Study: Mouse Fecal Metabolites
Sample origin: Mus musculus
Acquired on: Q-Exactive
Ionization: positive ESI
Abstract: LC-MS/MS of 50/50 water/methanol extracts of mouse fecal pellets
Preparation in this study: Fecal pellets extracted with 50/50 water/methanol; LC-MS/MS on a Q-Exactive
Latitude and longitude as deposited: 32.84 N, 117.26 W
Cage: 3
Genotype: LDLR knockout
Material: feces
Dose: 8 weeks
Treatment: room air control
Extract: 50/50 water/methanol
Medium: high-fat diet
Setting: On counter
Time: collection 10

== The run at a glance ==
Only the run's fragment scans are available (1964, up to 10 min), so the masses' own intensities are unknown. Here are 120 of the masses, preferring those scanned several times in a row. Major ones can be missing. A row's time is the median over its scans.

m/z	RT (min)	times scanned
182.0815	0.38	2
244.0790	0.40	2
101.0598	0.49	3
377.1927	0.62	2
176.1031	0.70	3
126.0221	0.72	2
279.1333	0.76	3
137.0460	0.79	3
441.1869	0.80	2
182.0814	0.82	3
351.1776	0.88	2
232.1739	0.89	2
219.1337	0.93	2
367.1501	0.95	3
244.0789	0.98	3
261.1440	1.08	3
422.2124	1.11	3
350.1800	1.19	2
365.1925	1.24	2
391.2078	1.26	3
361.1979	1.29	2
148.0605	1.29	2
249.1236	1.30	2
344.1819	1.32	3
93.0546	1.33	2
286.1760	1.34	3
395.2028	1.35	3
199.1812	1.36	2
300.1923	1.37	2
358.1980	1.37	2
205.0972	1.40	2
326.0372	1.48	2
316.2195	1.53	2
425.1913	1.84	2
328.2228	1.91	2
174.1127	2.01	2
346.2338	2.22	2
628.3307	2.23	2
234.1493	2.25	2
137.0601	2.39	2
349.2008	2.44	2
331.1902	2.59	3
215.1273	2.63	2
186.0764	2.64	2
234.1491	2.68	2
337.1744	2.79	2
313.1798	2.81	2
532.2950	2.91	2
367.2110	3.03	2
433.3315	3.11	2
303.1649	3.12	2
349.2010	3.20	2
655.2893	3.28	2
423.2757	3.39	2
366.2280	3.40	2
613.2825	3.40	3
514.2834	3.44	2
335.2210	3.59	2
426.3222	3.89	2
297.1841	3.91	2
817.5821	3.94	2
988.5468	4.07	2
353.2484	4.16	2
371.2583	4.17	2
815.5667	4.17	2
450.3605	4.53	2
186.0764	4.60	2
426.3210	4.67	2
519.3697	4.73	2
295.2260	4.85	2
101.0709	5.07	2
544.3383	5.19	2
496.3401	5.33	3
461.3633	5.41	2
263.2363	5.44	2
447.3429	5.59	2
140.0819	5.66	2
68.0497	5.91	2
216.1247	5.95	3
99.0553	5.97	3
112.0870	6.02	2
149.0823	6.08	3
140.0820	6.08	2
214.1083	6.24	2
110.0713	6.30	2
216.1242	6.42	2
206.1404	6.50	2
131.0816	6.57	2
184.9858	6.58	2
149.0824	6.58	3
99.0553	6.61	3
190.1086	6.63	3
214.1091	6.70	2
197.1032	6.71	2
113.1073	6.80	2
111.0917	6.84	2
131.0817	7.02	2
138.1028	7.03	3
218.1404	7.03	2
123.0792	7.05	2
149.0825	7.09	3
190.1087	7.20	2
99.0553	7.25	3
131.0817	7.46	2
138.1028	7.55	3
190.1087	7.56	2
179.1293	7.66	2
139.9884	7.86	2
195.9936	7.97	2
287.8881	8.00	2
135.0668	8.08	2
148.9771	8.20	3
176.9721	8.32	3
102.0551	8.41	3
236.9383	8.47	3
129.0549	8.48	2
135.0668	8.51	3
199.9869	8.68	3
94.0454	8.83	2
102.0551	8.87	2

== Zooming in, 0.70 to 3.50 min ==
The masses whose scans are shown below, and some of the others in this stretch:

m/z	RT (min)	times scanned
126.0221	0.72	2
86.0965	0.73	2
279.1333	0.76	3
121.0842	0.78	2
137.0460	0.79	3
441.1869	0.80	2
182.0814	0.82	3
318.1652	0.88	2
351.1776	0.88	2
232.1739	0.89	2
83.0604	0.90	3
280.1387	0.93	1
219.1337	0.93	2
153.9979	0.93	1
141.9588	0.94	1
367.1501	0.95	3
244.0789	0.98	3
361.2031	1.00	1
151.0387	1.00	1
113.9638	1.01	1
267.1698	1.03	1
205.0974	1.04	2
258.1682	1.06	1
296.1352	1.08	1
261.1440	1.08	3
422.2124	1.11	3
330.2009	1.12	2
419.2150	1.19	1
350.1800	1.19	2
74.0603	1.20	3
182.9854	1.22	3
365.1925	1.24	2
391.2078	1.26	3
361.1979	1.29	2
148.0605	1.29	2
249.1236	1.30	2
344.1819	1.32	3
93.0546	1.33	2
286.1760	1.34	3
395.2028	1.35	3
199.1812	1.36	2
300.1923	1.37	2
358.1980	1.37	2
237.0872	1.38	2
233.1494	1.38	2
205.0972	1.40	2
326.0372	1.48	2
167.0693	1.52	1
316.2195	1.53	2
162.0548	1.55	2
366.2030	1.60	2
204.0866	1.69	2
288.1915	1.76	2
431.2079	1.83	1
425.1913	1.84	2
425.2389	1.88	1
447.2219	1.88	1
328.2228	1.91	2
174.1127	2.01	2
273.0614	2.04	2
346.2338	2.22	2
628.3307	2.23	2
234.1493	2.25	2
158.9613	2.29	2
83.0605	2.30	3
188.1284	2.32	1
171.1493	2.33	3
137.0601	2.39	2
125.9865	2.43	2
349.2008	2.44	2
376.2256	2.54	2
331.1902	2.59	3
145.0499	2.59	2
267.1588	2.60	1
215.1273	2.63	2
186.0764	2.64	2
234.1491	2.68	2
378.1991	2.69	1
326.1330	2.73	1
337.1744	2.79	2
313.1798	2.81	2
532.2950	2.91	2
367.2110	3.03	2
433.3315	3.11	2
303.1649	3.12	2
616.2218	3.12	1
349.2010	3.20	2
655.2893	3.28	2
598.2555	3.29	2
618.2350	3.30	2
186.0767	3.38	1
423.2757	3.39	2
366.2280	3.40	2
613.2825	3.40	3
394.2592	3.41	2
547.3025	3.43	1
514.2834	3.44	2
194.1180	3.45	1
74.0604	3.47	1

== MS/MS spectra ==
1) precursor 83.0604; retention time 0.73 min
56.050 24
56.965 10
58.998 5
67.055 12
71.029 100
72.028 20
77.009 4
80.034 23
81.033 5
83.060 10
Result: Precursor loses HCN to 56.050. The ion is C4H7N2+. May be an in-source fragment. Some main peaks are unassigned, so the spectrum may be mixed.

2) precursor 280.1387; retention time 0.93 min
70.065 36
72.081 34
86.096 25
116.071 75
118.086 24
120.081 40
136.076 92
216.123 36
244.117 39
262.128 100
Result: Precursor loses H2O to 262.128, 2 H2O to 244.117, CH2O2 + H2O to 216.123, C6H10O5 to 118.086. Best ion formula, uncertain: C11H22NO7+. (p = 0.53)

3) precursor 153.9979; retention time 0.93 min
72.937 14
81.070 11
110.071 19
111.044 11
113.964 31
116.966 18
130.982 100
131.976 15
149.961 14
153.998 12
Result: Likely inorganic or metal-containing ion. (p = 0.80)

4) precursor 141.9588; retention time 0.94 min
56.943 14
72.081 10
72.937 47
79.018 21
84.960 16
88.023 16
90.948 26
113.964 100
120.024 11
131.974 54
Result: Likely inorganic or metal-containing ion. (p = 0.80)

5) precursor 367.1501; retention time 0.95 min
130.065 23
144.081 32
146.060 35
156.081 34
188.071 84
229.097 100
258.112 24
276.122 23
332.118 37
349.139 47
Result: Precursor loses H2O to 349.139. Likely 1-beta-D-Glucopyranosyl-L-tryptophan, NC(Cc1cn(C2OC(CO)C(O)C(O)C2O)c2ccccc12)C(=O)O or a close isomer (C17H22N2O7, [M+H]+). (p = 0.85)

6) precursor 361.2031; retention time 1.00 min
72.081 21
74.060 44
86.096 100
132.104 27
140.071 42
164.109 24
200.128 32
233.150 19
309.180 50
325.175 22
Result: By mass alone: 86.096 C5H12N+, 74.060 C3H8NO+, 72.081 C4H10N+. Possible markers: 86.096 (leucine or isoleucine immonium).

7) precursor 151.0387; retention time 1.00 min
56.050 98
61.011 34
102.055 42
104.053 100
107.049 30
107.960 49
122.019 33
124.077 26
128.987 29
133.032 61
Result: Precursor loses CO2 to 107.049. Best ion formula, uncertain: C8H7O3+. This scan alone may not settle the call. Some main peaks are unassigned, so the spectrum may be mixed.

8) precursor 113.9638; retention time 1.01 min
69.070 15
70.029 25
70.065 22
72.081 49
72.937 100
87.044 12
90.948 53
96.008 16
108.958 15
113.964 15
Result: Likely iron adduct ion: FeC2H4NO+. (p = 0.97)

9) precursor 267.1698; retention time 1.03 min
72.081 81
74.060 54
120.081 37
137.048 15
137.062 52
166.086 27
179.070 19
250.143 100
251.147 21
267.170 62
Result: Precursor loses NH3 to 250.143. Peaks explained: 250.143 C14H20NO3+, 120.081 C8H10N+, 74.060 C3H8NO+, 72.081 C4H10N+. [M+H]+ of C14H22N2O3; best candidate, uncertain: COc1cc(CCC(=O)NCCCCN)ccc1O. (p = 0.51). Likely class: Phenols.
Possible structures for C14H22N2O3 [M+H]+ (probability): COc1cc(CCC(=O)NCCCCN)ccc1O: 0.51; COc1ccc(CCC(=O)NCCCCN)cc1O (in silico): 0.04; not listed: 0.45

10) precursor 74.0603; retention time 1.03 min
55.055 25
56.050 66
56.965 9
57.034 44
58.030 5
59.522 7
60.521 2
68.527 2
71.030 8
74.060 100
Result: Precursor loses NH3 to 57.034, H2O to 56.050. The ion is C3H8NO+. May be an in-source fragment. (p = 1.00)

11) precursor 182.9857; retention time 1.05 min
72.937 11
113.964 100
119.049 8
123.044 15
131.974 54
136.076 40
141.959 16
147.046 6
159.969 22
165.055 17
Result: Likely iron adduct ion: FeC5H7N2O2+. (p = 0.77)

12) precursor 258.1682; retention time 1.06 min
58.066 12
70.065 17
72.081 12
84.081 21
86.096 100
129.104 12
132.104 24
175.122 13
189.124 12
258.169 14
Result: By mass alone: 86.096 C5H12N+, 84.081 C5H10N+, 72.081 C4H10N+, 70.065 C4H8N+, 58.066 C3H8N+. Possible markers: 86.096 (leucine or isoleucine immonium), 84.081 (lysine or pipecolate immonium), 70.065 (proline immonium). Candidate ion formulas, none certain: C13H24NO4+ 0.08.

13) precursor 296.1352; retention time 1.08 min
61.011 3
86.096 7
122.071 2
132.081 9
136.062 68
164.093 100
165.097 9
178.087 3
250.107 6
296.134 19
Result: Precursor loses C5H8O4 to 164.093. Assigned product ions: 164.093 C7H10N5+, 136.062 C5H6N5+. [M+H]+ of C12H17N5O4; a weak lead is N6,N6-Dimethyladenosine, CN(C)c1ncnc2c1ncn2C1OC(CO)C(O)C1O or something close to it. (p = 0.65) Likely class: Purine nucleosides.

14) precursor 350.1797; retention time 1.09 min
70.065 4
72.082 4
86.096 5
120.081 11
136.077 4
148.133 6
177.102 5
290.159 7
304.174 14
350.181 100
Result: Precursor loses CH2O2 to 304.174, C2H4O2 to 290.159. Best ion formula, uncertain: C15H28NO8+. (p = 0.64)

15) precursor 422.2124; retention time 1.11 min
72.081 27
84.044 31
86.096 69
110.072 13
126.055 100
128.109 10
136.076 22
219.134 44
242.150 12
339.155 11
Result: Precursor loses C6H12O6 to 242.150, C8H13NO5 to 219.134. Best ion formula, uncertain: C17H32N3O9+. Another ion of the same compound would help confirm this. (p = 0.71)

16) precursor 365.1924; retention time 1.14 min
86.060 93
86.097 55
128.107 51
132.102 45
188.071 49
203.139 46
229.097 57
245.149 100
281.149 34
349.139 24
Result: Precursor loses C6H10O5 to 203.139. Likely formula C15H28N2O8 ([M+H]+, ion C15H29N2O8+). (p = 0.89) Likely class: Carboxylic acids and derivatives. This scan alone may not settle the call.

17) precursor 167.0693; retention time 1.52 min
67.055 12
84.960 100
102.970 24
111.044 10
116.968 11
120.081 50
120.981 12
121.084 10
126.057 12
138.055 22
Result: By mass alone: 67.055 C5H7+.

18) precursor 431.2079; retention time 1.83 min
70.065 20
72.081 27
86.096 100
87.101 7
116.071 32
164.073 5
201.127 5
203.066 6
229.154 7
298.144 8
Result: By mass alone: 116.071 C5H10NO2+, 86.096 C5H12N+, 72.081 C4H10N+, 70.065 C4H8N+. Possible markers: 86.096 (leucine or isoleucine immonium), 70.065 (proline immonium).

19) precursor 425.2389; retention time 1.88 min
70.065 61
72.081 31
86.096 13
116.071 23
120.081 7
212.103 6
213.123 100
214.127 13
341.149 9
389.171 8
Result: The ion is C20H33N4O6+. (p = 0.99)

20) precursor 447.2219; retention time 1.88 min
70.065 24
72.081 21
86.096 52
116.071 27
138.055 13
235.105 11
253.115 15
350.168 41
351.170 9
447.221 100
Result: Likely formula C20H32N4O6 ([M+Na]+, ion C20H32N4NaO6+). (p = 0.93).
Possible structures for C20H32N4O6 [M+Na]+ (probability): CC(=O)NC(C)C(=O)NC(C(=O)N1CCCC1C(=O)N1CCCC1C(=O)O)C(C)C (in silico): 0.11; not listed: 0.89

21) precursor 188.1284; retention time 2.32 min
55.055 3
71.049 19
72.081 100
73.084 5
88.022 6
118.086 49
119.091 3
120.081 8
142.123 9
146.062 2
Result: Fragments: 142.123 C8H16NO+, 118.086 C5H12NO2+, 72.081 C4H10N+, 71.049 C4H7O+, 55.055 C4H7+. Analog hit: 3-hydroxypropionyl valine | CC(C)C(NC(=O)CCO)C(=O)O | [M+H]+ | delta -1.9793 | +CH2 -O. Ion C9H18NO3+, neutral C9H17NO3. Treat the relationship as a lead only.

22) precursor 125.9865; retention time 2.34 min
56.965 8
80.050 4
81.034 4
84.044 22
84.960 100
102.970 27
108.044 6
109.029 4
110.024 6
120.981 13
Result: Likely calcium adduct ion: CaC3H4NO2+. (p = 0.65)

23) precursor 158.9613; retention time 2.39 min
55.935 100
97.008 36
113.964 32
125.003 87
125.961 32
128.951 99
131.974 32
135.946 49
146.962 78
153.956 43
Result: Likely salt cluster ion. (p = 0.80)

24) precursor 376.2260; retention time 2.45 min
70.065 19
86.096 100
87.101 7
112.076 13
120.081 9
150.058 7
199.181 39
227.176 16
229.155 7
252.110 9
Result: [M+H]+ of C17H33N3O4S; a weak lead is Leu-Ile-Met, CCC(C)C(NC(=O)C(N)CC(C)C)C(=O)NC(CCSC)C(=O)O or something close to it. (p = 0.52)

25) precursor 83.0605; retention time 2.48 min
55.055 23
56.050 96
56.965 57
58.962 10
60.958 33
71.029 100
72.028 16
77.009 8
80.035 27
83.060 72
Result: Precursor loses HCN to 56.050. The ion is C4H7N2+. This scan alone may not settle the call. Some main peaks are unassigned, so the spectrum may be mixed.

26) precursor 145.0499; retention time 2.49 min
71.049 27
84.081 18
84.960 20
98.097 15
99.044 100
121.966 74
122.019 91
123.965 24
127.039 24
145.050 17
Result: Precursor loses H2O to 127.039, CH2O2 to 99.044, C2H2O3 to 71.049.

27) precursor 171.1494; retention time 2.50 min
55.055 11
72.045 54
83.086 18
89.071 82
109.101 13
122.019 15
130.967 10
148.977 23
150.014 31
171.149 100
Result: [M+H]+ of C9H18N2O; best candidate, uncertain: 3-Cyclohexyl-1,1-dimethylurea, CN(C)C(=O)NC1CCCCC1. (p = 0.61).
Possible structures for C9H18N2O [M+H]+ (probability): 3-Cyclohexyl-1,1-dimethylurea, CN(C)C(=O)NC1CCCCC1: 0.61; not listed: 0.39

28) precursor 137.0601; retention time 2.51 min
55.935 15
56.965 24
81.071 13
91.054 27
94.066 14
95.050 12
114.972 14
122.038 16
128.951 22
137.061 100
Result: Precursor loses C2H2O to 95.050, CH2O2 to 91.054. By mass alone: 95.050 C6H7O+, 91.054 C7H7+, 81.071 C6H9+. Possible markers: 91.054 (benzyl or tropylium).

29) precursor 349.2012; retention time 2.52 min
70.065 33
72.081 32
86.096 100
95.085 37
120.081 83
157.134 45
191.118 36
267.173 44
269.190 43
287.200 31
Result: By mass alone: 120.081 C8H10N+, 95.085 C7H11+, 86.096 C5H12N+, 72.081 C4H10N+, 70.065 C4H8N+. Possible markers: 120.081 (phenylalanine immonium), 86.096 (leucine or isoleucine immonium), 70.065 (proline immonium).

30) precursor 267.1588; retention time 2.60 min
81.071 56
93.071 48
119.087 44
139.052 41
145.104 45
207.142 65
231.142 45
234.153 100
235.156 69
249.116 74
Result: By mass alone: 93.071 C7H9+, 81.071 C6H9+.

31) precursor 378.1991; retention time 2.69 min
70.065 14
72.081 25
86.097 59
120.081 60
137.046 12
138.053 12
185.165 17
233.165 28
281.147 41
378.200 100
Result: Likely formula C17H29N3O5 ([M+Na]+, ion C17H29N3NaO5+). (p = 0.92) Likely class: Carboxylic acids and derivatives. Another ion of the same compound would help confirm this.

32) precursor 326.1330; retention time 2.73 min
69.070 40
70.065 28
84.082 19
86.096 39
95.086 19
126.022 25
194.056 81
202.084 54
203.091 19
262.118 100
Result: Precursor loses CH2O2 + H2O to 262.118. By mass alone: 95.086 C7H11+, 86.096 C5H12N+, 84.082 C5H10N+, 70.065 C4H8N+, 69.070 C5H9+. Possible markers: 86.096 (leucine or isoleucine immonium), 84.082 (lysine or pipecolate immonium), 70.065 (proline immonium).

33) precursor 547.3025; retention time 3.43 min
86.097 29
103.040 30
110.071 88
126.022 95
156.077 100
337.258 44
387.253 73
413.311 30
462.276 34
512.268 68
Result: Precursor loses H2O + NH3 to 512.268. Best ion formula, uncertain: C26H47N2O8S+. Another ion of the same compound would help confirm this. (p = 0.64)

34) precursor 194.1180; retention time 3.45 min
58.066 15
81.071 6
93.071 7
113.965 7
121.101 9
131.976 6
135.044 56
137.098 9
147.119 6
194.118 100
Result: Precursor loses C3H9N to 135.044. Likely formula C11H15NO2 ([M+H]+, ion C11H16NO2+). (p = 0.85)

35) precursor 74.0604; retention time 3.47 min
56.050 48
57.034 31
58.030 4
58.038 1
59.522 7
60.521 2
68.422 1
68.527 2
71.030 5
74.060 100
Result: Precursor loses NH3 to 57.034, H2O to 56.050. Likely formula C3H7NO ([M+H]+, ion C3H8NO+). (p = 0.98).
Possible structures for C3H7NO [M+H]+ (probability): Aminoacetone, CC(=O)CN: 0.26; Propanamide, CCC(N)=O: 0.04; 3-Aminopropanal, NCCC=O: 0.03; not listed: 0.67

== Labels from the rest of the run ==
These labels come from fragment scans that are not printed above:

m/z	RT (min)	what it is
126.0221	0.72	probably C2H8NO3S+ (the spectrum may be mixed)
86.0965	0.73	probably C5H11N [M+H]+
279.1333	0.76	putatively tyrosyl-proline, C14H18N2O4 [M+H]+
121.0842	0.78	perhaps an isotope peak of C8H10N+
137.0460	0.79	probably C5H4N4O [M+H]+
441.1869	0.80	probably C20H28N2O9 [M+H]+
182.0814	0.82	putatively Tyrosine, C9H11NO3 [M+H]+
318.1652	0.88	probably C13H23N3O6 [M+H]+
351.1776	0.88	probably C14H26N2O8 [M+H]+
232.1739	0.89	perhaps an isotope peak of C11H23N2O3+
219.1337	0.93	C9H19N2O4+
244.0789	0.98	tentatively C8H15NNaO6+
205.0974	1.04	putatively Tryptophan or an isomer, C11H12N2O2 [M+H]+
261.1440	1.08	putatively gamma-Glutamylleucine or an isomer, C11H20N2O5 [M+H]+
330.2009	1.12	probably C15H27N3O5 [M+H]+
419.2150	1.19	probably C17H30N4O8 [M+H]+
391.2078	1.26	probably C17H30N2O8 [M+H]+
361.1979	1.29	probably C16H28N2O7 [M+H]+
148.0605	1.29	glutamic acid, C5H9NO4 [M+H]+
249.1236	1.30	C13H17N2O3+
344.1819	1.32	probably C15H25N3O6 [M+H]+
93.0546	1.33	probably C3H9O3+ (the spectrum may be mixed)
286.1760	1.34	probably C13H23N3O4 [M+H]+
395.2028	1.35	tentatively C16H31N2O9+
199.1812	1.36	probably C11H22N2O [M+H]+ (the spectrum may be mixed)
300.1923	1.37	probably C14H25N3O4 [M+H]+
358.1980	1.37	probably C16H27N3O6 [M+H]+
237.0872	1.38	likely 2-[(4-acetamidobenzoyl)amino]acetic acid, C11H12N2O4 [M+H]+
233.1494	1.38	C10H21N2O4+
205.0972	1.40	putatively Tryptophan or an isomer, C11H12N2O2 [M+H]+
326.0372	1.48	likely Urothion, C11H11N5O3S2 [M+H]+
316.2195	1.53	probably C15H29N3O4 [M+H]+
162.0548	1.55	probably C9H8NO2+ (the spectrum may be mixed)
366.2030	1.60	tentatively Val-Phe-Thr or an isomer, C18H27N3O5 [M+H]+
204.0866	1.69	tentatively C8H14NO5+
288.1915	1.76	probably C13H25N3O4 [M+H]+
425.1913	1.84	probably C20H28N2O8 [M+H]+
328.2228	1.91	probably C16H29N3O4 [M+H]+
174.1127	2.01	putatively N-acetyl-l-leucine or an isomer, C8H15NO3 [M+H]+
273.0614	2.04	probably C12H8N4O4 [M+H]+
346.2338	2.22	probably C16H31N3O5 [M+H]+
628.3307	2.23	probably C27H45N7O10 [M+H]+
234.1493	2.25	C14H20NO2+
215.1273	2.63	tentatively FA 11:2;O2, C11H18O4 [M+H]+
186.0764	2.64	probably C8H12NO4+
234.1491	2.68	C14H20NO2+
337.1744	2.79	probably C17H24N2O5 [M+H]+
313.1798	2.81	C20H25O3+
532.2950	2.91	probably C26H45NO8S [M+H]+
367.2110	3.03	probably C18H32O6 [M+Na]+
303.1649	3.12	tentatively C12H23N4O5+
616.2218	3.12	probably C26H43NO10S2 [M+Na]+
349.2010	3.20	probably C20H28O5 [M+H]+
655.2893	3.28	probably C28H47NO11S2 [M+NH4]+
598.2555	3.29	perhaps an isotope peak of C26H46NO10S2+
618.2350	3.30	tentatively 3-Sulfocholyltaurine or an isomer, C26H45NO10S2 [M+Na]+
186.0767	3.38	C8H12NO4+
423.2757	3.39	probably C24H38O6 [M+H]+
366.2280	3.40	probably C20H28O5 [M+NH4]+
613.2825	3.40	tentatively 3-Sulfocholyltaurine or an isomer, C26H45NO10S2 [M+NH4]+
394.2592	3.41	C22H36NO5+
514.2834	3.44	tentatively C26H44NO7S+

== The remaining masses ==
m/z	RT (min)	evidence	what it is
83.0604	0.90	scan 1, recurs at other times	probably C4H7N2+ (the spectrum may be mixed) (perhaps background, or a peak's tail)
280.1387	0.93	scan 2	tentatively C11H22NO7+
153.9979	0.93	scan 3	probably an inorganic or metal-containing ion
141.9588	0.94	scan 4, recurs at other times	probably an inorganic or metal-containing ion (perhaps background, or a peak's tail)
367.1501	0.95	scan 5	likely 1-beta-D-Glucopyranosyl-L-tryptophan or an isomer, C17H22N2O7 [M+H]+
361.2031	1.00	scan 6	not assigned
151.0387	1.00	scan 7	tentatively C8H7O3+ (the spectrum may be mixed)
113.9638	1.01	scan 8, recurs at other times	probably an iron adduct ion (perhaps background, or a peak's tail)
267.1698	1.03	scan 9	tentatively COc1cc(CCC(=O)NCCCCN)ccc1O, C14H22N2O3 [M+H]+
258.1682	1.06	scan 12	not assigned
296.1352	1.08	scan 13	tentatively N6,N6-Dimethyladenosine or an isomer, C12H17N5O4 [M+H]+
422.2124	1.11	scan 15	tentatively C17H32N3O9+
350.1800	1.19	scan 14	tentatively C15H28NO8+
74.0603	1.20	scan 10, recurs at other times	C3H8NO+ (perhaps background, or a peak's tail)
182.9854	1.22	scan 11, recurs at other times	probably an iron adduct ion (perhaps background, or a peak's tail)
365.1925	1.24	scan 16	probably C15H28N2O8 [M+H]+
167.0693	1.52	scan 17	not assigned
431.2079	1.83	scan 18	not assigned
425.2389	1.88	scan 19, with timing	probably [M+H]+ of the molecule that gives 447.2219 (C20H32N4O6)
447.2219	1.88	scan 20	probably C20H32N4O6 [M+Na]+
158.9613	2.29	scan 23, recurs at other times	probably a salt cluster ion (perhaps background, or a peak's tail)
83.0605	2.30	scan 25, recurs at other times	probably C4H7N2+ (the spectrum may be mixed) (perhaps background, or a peak's tail)
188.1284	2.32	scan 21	probably C9H17NO3 [M+H]+
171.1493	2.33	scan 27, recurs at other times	tentatively 3-Cyclohexyl-1,1-dimethylurea, C9H18N2O [M+H]+ (perhaps background, or a peak's tail)
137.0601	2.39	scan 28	not assigned
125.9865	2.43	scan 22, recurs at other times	probably a calcium adduct ion (perhaps background, or a peak's tail)
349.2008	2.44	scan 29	not assigned
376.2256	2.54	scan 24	tentatively Leu-Ile-Met or an isomer, C17H33N3O4S [M+H]+
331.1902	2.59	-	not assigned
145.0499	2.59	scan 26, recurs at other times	not assigned (perhaps background, or a peak's tail)
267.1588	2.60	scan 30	not assigned
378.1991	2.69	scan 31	probably C17H29N3O5 [M+Na]+
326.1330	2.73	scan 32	not assigned
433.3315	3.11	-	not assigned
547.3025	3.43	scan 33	tentatively C26H47N2O8S+
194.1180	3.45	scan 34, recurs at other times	probably C11H15NO2 [M+H]+ (perhaps background, or a peak's tail)
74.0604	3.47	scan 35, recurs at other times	probably C3H7NO [M+H]+ (perhaps background, or a peak's tail)

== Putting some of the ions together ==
- At 1.88 min, 2 masses probably come from one molecule, C20H32N4O6: 447.2219 [M+Na]+ and 425.2389 [M+H]+.